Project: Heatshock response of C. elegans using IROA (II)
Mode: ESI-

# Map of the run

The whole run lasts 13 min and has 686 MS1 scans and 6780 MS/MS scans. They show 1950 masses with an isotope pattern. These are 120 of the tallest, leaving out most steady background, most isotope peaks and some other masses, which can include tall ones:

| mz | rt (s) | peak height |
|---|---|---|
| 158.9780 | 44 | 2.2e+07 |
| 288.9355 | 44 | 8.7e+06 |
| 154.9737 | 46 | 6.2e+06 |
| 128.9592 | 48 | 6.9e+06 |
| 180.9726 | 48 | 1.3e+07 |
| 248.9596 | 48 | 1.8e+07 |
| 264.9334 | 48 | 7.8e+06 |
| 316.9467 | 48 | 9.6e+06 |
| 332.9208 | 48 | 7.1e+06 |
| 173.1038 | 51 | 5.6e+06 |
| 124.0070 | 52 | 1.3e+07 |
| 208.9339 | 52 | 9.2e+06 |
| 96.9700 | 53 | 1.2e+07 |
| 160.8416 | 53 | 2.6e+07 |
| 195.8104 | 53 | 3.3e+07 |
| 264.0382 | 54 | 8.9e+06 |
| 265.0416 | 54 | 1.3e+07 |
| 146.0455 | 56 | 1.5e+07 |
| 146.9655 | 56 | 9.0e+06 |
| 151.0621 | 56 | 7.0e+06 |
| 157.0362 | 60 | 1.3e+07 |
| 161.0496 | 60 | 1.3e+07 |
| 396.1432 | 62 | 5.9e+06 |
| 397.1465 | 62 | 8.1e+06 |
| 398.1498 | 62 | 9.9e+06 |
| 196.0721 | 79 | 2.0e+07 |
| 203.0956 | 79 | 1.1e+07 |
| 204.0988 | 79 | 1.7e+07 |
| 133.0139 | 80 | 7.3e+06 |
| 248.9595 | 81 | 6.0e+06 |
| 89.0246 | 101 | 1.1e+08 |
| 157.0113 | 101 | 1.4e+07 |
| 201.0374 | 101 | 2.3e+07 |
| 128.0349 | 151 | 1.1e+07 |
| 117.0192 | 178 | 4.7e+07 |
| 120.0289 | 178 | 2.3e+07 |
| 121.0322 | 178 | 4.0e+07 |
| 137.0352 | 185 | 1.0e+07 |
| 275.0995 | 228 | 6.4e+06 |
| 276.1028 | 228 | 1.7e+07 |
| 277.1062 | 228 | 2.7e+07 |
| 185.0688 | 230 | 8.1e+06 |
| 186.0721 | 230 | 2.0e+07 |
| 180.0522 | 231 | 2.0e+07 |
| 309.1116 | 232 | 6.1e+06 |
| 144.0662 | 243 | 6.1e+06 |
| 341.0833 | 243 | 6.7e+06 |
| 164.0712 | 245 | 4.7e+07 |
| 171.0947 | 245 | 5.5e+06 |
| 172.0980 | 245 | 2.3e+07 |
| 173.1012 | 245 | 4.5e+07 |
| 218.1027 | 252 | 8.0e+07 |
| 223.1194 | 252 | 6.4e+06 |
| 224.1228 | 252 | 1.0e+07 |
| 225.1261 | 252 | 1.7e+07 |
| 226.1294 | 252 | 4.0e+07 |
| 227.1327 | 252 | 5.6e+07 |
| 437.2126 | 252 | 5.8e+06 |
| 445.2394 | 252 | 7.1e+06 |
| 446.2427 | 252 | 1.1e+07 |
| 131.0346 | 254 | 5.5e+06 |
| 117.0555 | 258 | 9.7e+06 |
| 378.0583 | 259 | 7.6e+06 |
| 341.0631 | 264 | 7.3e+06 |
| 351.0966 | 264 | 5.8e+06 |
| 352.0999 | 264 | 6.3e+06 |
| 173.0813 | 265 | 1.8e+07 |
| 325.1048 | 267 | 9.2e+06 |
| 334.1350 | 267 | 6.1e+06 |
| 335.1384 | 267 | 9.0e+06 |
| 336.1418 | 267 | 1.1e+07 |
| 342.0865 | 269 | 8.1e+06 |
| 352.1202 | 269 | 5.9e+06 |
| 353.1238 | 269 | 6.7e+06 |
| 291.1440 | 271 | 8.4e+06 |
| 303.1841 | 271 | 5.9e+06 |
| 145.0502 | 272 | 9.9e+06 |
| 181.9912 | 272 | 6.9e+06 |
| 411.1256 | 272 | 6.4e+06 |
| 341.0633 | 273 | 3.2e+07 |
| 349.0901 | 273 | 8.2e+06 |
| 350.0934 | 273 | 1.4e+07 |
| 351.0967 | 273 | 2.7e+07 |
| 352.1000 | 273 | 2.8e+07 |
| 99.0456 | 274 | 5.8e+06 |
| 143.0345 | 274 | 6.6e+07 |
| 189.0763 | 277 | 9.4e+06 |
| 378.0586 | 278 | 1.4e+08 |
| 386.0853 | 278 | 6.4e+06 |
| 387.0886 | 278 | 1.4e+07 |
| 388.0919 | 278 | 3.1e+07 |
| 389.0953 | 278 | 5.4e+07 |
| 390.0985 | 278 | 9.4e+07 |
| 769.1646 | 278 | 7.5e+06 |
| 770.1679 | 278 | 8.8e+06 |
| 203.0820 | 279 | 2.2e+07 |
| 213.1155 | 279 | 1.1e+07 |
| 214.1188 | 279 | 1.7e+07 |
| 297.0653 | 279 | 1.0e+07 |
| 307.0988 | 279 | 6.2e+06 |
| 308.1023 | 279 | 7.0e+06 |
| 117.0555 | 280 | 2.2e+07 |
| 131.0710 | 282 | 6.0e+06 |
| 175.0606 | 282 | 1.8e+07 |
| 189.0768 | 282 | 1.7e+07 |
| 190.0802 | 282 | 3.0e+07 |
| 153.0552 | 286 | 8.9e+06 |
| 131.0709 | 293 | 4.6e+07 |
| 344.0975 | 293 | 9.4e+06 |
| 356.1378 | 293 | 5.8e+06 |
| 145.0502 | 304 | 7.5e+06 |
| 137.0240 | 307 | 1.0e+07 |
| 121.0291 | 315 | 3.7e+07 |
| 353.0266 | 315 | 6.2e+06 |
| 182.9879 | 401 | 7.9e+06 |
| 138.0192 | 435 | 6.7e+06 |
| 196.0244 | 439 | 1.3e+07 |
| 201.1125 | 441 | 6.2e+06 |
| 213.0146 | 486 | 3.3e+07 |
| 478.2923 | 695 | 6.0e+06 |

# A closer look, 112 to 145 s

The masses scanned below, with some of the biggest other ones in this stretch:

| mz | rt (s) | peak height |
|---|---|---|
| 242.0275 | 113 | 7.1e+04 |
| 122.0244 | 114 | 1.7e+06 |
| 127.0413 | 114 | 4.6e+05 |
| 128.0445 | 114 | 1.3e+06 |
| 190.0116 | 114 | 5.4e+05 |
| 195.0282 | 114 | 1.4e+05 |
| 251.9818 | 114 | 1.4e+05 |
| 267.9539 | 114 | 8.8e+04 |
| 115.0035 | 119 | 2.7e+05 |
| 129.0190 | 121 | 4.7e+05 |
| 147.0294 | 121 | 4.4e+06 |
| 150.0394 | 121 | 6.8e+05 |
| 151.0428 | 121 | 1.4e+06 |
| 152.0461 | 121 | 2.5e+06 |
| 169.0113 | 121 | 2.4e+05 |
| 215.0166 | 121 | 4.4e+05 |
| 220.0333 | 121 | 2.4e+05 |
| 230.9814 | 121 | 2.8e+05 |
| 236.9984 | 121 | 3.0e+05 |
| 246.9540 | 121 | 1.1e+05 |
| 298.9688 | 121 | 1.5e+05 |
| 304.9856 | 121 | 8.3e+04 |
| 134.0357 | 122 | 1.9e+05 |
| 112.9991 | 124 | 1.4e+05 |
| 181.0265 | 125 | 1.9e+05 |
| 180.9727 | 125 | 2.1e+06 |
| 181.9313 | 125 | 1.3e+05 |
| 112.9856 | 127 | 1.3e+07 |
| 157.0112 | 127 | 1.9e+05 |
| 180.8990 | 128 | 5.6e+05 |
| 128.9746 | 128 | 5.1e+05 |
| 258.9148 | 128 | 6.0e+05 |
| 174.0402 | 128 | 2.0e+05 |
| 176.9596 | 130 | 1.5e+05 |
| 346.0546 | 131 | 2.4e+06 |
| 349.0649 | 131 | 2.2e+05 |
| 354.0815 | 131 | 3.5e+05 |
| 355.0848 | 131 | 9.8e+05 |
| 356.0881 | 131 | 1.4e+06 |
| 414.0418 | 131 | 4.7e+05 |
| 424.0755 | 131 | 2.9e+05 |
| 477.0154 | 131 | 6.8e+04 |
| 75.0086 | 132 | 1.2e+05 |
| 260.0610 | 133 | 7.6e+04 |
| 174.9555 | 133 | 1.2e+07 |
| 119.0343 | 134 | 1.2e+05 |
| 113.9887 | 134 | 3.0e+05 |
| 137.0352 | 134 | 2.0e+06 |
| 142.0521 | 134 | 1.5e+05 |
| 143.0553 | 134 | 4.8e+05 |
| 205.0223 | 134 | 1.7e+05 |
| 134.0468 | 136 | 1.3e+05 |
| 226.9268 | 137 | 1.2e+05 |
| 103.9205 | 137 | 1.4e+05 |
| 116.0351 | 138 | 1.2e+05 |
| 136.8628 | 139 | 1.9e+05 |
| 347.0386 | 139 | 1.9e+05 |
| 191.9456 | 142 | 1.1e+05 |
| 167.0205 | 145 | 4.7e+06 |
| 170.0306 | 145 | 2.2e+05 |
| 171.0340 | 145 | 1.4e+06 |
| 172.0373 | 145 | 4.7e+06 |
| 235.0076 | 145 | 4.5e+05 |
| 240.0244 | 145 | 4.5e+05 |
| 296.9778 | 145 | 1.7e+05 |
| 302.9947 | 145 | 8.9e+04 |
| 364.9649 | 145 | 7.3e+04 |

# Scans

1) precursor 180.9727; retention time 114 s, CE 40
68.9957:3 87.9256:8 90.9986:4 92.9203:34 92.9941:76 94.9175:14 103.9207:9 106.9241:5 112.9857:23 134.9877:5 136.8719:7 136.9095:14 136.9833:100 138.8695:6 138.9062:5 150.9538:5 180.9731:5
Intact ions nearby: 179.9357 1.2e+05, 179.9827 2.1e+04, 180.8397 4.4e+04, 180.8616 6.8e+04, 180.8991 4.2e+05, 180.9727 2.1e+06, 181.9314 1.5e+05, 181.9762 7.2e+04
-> Likely inorganic or metal-containing ion. Estimated probability 0.80.

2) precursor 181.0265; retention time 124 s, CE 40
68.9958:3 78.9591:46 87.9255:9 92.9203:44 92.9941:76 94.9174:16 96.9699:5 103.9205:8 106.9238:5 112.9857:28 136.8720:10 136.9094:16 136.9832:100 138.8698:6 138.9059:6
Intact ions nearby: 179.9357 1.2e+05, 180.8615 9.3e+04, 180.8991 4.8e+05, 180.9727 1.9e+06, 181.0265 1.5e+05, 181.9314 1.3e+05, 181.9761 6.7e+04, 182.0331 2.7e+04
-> Ion C5H10O5P-, likely [M-H]- of C5H11O5P; structure open. Some main peaks are unassigned, so the spectrum may be mixed. The spectrum may be mixed.

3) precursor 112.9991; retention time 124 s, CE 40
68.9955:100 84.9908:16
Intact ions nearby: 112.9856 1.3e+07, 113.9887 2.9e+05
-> Best ion formula, uncertain: C3HN2O3-. The call may need more than this one scan. Some main peaks are unassigned, so the spectrum may be mixed. The spectrum may be mixed.

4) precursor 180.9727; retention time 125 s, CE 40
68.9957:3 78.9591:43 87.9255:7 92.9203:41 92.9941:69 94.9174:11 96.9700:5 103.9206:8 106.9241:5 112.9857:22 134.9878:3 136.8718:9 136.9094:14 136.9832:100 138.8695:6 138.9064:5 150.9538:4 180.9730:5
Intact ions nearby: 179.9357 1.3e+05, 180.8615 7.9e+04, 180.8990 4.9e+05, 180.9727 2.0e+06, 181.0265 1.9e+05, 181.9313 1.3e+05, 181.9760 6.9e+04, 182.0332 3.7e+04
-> Likely inorganic or metal-containing ion. Estimated probability 0.80.

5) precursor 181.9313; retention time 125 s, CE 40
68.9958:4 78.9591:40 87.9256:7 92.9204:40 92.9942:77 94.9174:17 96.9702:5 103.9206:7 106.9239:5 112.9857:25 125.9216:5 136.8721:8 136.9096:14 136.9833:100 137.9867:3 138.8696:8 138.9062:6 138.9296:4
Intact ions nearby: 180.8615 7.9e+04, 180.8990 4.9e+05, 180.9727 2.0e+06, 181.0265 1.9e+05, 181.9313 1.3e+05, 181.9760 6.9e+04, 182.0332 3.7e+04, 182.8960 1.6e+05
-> Likely inorganic or metal-containing ion. Estimated probability 0.80.

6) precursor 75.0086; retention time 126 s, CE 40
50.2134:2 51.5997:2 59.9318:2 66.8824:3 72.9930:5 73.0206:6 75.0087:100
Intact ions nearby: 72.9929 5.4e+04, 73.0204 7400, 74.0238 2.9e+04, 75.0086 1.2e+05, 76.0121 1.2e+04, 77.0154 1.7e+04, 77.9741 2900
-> Best ion formula, uncertain: C2H3O3-.

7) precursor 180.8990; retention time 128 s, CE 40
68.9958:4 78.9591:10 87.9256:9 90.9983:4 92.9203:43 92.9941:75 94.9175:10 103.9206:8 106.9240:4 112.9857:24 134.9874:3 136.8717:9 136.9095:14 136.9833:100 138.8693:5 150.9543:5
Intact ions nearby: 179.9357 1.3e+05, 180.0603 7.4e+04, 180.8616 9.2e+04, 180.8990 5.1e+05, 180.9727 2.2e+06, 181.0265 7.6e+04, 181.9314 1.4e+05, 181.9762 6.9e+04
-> Likely inorganic or metal-containing ion. Estimated probability 0.80. The spectrum may be mixed.

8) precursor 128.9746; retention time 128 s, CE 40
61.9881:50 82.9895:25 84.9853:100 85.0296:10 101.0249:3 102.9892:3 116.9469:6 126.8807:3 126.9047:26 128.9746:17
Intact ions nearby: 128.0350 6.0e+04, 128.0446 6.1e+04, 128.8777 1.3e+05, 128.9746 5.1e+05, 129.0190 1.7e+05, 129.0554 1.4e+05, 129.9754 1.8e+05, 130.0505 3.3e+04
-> Precursor loses CO2 to 84.9853. No confident formula. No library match.

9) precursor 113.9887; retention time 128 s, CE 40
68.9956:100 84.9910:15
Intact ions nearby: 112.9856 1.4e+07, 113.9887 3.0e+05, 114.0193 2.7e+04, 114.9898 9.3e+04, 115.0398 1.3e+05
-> Likely Trifluoroacetic acid, O=C(O)C(F)(F)F (C2HF3O2, [M-H]-). The selected precursor is its M+1 isotope peak. Estimated probability 0.74.

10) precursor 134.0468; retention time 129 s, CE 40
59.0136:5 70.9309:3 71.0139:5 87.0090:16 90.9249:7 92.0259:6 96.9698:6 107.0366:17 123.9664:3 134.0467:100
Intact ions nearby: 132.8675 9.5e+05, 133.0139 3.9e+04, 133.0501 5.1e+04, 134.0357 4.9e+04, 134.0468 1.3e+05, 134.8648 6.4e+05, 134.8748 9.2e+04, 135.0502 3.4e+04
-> Precursor loses HCN to 107.0366. No confident formula. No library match.

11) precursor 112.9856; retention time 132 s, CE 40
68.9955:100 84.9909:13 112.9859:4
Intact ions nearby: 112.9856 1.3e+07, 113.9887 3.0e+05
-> [M-H]- of C2HF3O2; a weak lead is Trifluoroacetic acid, O=C(O)C(F)(F)F or something close to it. Estimated probability 0.52.
Structure candidates for C2HF3O2 [M-H]-, most likely first: Trifluoroacetic acid, O=C(O)C(F)(F)F 48%; something else 52%
Annotated peaks: 68.9955 CF3- (loss of CO2); 84.9909 CF3O- (loss of CO); 112.9859 precursor

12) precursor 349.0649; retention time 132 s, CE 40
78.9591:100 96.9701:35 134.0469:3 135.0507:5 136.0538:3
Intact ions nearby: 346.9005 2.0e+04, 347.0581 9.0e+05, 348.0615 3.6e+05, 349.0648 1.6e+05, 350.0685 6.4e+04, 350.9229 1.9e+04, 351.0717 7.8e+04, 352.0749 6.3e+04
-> Likely inorganic or metal-containing ion. Estimated probability 0.65.

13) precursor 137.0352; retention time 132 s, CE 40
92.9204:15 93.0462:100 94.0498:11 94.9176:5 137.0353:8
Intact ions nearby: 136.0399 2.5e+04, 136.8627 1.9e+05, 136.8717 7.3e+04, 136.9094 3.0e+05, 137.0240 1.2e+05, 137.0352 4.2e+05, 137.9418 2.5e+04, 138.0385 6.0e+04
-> Best ion formula, uncertain: C6H5N2O2-. The call may need more than this one scan. Estimated probability 0.84. The spectrum may be mixed.
Annotated peaks: 93.0462 C5H5N2- (loss of CO2); 137.0353 precursor

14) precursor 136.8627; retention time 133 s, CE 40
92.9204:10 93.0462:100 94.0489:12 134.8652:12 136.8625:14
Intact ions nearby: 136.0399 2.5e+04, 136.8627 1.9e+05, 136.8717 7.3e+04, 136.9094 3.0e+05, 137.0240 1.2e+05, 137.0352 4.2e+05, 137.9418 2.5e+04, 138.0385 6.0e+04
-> Likely inorganic or metal-containing ion. This scan alone may not settle the call. Estimated probability 0.78. The spectrum may be mixed.

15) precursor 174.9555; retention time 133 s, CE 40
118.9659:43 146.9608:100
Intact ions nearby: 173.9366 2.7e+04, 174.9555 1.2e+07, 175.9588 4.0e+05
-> Likely calcium adduct ion: CaC3H3O6-. Estimated probability 0.89.

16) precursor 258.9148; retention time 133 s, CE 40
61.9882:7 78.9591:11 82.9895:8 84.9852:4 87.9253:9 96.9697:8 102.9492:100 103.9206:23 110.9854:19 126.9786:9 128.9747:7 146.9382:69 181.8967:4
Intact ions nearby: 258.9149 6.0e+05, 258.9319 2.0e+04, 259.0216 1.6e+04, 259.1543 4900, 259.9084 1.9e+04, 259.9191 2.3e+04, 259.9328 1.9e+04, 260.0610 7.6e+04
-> Likely inorganic or metal-containing ion. Estimated probability 0.80.

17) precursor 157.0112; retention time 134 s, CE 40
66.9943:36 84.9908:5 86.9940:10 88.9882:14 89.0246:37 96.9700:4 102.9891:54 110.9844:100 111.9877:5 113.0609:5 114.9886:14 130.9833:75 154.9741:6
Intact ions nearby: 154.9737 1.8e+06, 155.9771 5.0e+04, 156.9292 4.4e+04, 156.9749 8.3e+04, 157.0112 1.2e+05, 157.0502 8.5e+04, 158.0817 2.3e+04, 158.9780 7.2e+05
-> The ion is C4H6NaO5-. Another ion of the same compound would help confirm this. Some main peaks are unassigned, so the spectrum may be mixed. The spectrum may be mixed.

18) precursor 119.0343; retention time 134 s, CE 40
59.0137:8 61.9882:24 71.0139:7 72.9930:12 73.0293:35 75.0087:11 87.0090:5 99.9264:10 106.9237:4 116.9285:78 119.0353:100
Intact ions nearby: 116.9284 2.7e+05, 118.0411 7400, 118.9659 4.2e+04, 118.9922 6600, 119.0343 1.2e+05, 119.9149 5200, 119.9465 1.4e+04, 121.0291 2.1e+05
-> Precursor loses CH2O2 to 73.0293, C2H6O to 72.9930, C2H4O2 to 59.0137. No confident formula. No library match.

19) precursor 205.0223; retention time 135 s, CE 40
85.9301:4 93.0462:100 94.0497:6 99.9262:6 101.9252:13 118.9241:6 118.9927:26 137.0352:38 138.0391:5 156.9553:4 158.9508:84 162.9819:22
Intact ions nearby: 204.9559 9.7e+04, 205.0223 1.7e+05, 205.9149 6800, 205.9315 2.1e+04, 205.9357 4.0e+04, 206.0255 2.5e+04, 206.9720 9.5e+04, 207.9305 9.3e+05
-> The ion is C7H6N2NaO4-. Another ion of the same compound would help confirm this. Some main peaks are unassigned, so the spectrum may be mixed.

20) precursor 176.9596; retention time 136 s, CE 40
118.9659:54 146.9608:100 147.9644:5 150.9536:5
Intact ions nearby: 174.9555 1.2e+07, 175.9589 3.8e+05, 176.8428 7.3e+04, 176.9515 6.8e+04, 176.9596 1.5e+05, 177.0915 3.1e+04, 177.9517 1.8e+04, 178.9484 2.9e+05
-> Likely inorganic or metal-containing ion. Estimated probability 0.80. The spectrum may be mixed.

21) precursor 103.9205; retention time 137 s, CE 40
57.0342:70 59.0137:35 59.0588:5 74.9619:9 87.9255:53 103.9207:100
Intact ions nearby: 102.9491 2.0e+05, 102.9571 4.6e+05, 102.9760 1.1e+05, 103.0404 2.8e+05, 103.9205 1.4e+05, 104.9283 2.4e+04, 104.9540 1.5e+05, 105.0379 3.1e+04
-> No confident formula. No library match.

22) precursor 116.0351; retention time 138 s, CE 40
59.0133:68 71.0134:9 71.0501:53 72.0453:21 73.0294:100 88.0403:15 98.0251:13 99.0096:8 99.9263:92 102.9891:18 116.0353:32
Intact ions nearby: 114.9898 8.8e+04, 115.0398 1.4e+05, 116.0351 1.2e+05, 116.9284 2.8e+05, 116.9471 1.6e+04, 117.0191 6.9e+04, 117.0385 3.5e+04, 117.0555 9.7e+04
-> Precursor loses H2O to 98.0251, CO to 88.0403, HNCO to 73.0294, CO2 to 72.0453. No confident formula. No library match.

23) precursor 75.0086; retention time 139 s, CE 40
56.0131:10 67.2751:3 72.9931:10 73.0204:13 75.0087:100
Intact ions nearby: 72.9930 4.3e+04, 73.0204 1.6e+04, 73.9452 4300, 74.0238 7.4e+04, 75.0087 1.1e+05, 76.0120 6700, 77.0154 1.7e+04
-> Best ion formula, uncertain: C2H3O3-.

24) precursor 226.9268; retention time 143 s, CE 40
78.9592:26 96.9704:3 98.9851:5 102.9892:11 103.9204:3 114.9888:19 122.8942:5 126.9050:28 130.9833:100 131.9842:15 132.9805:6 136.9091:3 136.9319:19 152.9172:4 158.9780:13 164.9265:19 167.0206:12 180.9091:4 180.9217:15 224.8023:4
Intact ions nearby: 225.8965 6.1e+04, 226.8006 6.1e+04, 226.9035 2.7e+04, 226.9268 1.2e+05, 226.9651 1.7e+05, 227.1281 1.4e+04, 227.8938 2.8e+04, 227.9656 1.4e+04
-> Likely inorganic or metal-containing ion. Estimated probability 0.80. The spectrum may be mixed.

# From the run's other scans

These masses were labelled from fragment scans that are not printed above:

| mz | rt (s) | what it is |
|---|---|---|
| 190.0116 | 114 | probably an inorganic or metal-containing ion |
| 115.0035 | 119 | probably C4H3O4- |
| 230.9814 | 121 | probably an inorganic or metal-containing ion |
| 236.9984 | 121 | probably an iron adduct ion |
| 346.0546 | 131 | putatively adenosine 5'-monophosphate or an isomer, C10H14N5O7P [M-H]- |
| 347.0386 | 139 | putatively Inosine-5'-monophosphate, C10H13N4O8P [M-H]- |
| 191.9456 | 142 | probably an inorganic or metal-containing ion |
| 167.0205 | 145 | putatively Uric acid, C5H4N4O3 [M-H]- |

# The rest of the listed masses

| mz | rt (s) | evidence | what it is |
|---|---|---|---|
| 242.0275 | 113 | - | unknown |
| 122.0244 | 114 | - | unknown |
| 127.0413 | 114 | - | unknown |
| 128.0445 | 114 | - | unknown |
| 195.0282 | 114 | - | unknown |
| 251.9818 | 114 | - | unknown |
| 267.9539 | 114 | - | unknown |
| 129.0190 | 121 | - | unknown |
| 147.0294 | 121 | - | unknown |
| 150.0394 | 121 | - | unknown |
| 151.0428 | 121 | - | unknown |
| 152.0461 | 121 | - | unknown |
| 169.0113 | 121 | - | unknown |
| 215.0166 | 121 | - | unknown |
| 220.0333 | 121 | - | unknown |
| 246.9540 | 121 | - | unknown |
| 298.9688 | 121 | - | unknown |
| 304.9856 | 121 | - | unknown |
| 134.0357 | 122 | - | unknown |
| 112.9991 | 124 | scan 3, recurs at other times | tentatively C3HN2O3- (the spectrum may be mixed) (perhaps background, or a peak's tail) |
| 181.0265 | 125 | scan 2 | probably C5H11O5P [M-H]- (the spectrum may be mixed) |
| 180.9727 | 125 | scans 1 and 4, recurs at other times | probably an inorganic or metal-containing ion (perhaps background, or a peak's tail) |
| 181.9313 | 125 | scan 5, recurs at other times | probably an inorganic or metal-containing ion (perhaps background, or a peak's tail) |
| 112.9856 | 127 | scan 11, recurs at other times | tentatively Trifluoroacetic acid or an isomer, C2HF3O2 [M-H]-, usually a lab contaminant (perhaps background, or a peak's tail) |
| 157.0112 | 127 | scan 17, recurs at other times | probably C4H6NaO5- (the spectrum may be mixed) (perhaps background, or a peak's tail) |
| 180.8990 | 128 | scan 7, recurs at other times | probably an inorganic or metal-containing ion (perhaps background, or a peak's tail) |
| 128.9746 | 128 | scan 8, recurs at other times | unknown (perhaps background, or a peak's tail) |
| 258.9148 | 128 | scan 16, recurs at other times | probably an inorganic or metal-containing ion (perhaps background, or a peak's tail) |
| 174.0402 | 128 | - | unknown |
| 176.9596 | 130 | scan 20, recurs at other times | probably an inorganic or metal-containing ion (perhaps background, or a peak's tail) |
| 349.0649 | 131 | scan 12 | probably an inorganic or metal-containing ion |
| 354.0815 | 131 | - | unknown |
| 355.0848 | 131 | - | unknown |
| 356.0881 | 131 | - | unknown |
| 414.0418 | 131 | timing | probably [M-H+HCOONa]- of the molecule that gives 346.0546 (putatively adenosine 5'-monophosphate or an isomer) |
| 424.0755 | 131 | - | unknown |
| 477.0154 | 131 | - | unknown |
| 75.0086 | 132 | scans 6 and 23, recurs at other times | tentatively C2H3O3- (perhaps background, or a peak's tail) |
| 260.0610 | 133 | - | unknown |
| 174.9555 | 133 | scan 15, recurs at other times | probably a calcium adduct ion (perhaps background, or a peak's tail) |
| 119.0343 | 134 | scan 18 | unknown |
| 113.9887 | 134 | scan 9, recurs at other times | perhaps an isotope peak of C2F3O2- (perhaps background, or a peak's tail) |
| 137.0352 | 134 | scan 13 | tentatively C6H5N2O2- (the spectrum may be mixed) |
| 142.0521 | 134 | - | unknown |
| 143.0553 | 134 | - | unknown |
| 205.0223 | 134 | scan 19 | probably C7H6N2NaO4- (the spectrum may be mixed) |
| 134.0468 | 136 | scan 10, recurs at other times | unknown (perhaps background, or a peak's tail) |
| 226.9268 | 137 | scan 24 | probably an inorganic or metal-containing ion |
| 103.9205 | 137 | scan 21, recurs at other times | unknown (perhaps background, or a peak's tail) |
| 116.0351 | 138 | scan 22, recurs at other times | unknown (perhaps background, or a peak's tail) |
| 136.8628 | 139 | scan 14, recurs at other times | probably an inorganic or metal-containing ion (perhaps background, or a peak's tail) |
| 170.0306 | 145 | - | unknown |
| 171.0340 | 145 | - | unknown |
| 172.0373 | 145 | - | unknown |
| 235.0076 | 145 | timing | probably [M-H+HCOONa]- of the molecule that gives 167.0205 (putatively Uric acid) |
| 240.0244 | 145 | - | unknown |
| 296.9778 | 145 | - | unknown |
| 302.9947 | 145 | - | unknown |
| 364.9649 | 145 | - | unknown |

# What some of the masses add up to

- At 131 s, 2 masses probably come from one molecule, putatively adenosine 5'-monophosphate or an isomer (C10H14N5O7P): 346.0546 [M-H]- and 414.0418 [M-H+HCOONa]-.
- At 145 s, 2 masses probably come from one molecule, putatively Uric acid (C5H4N4O3): 167.0205 [M-H]- and 235.0076 [M-H+HCOONa]-.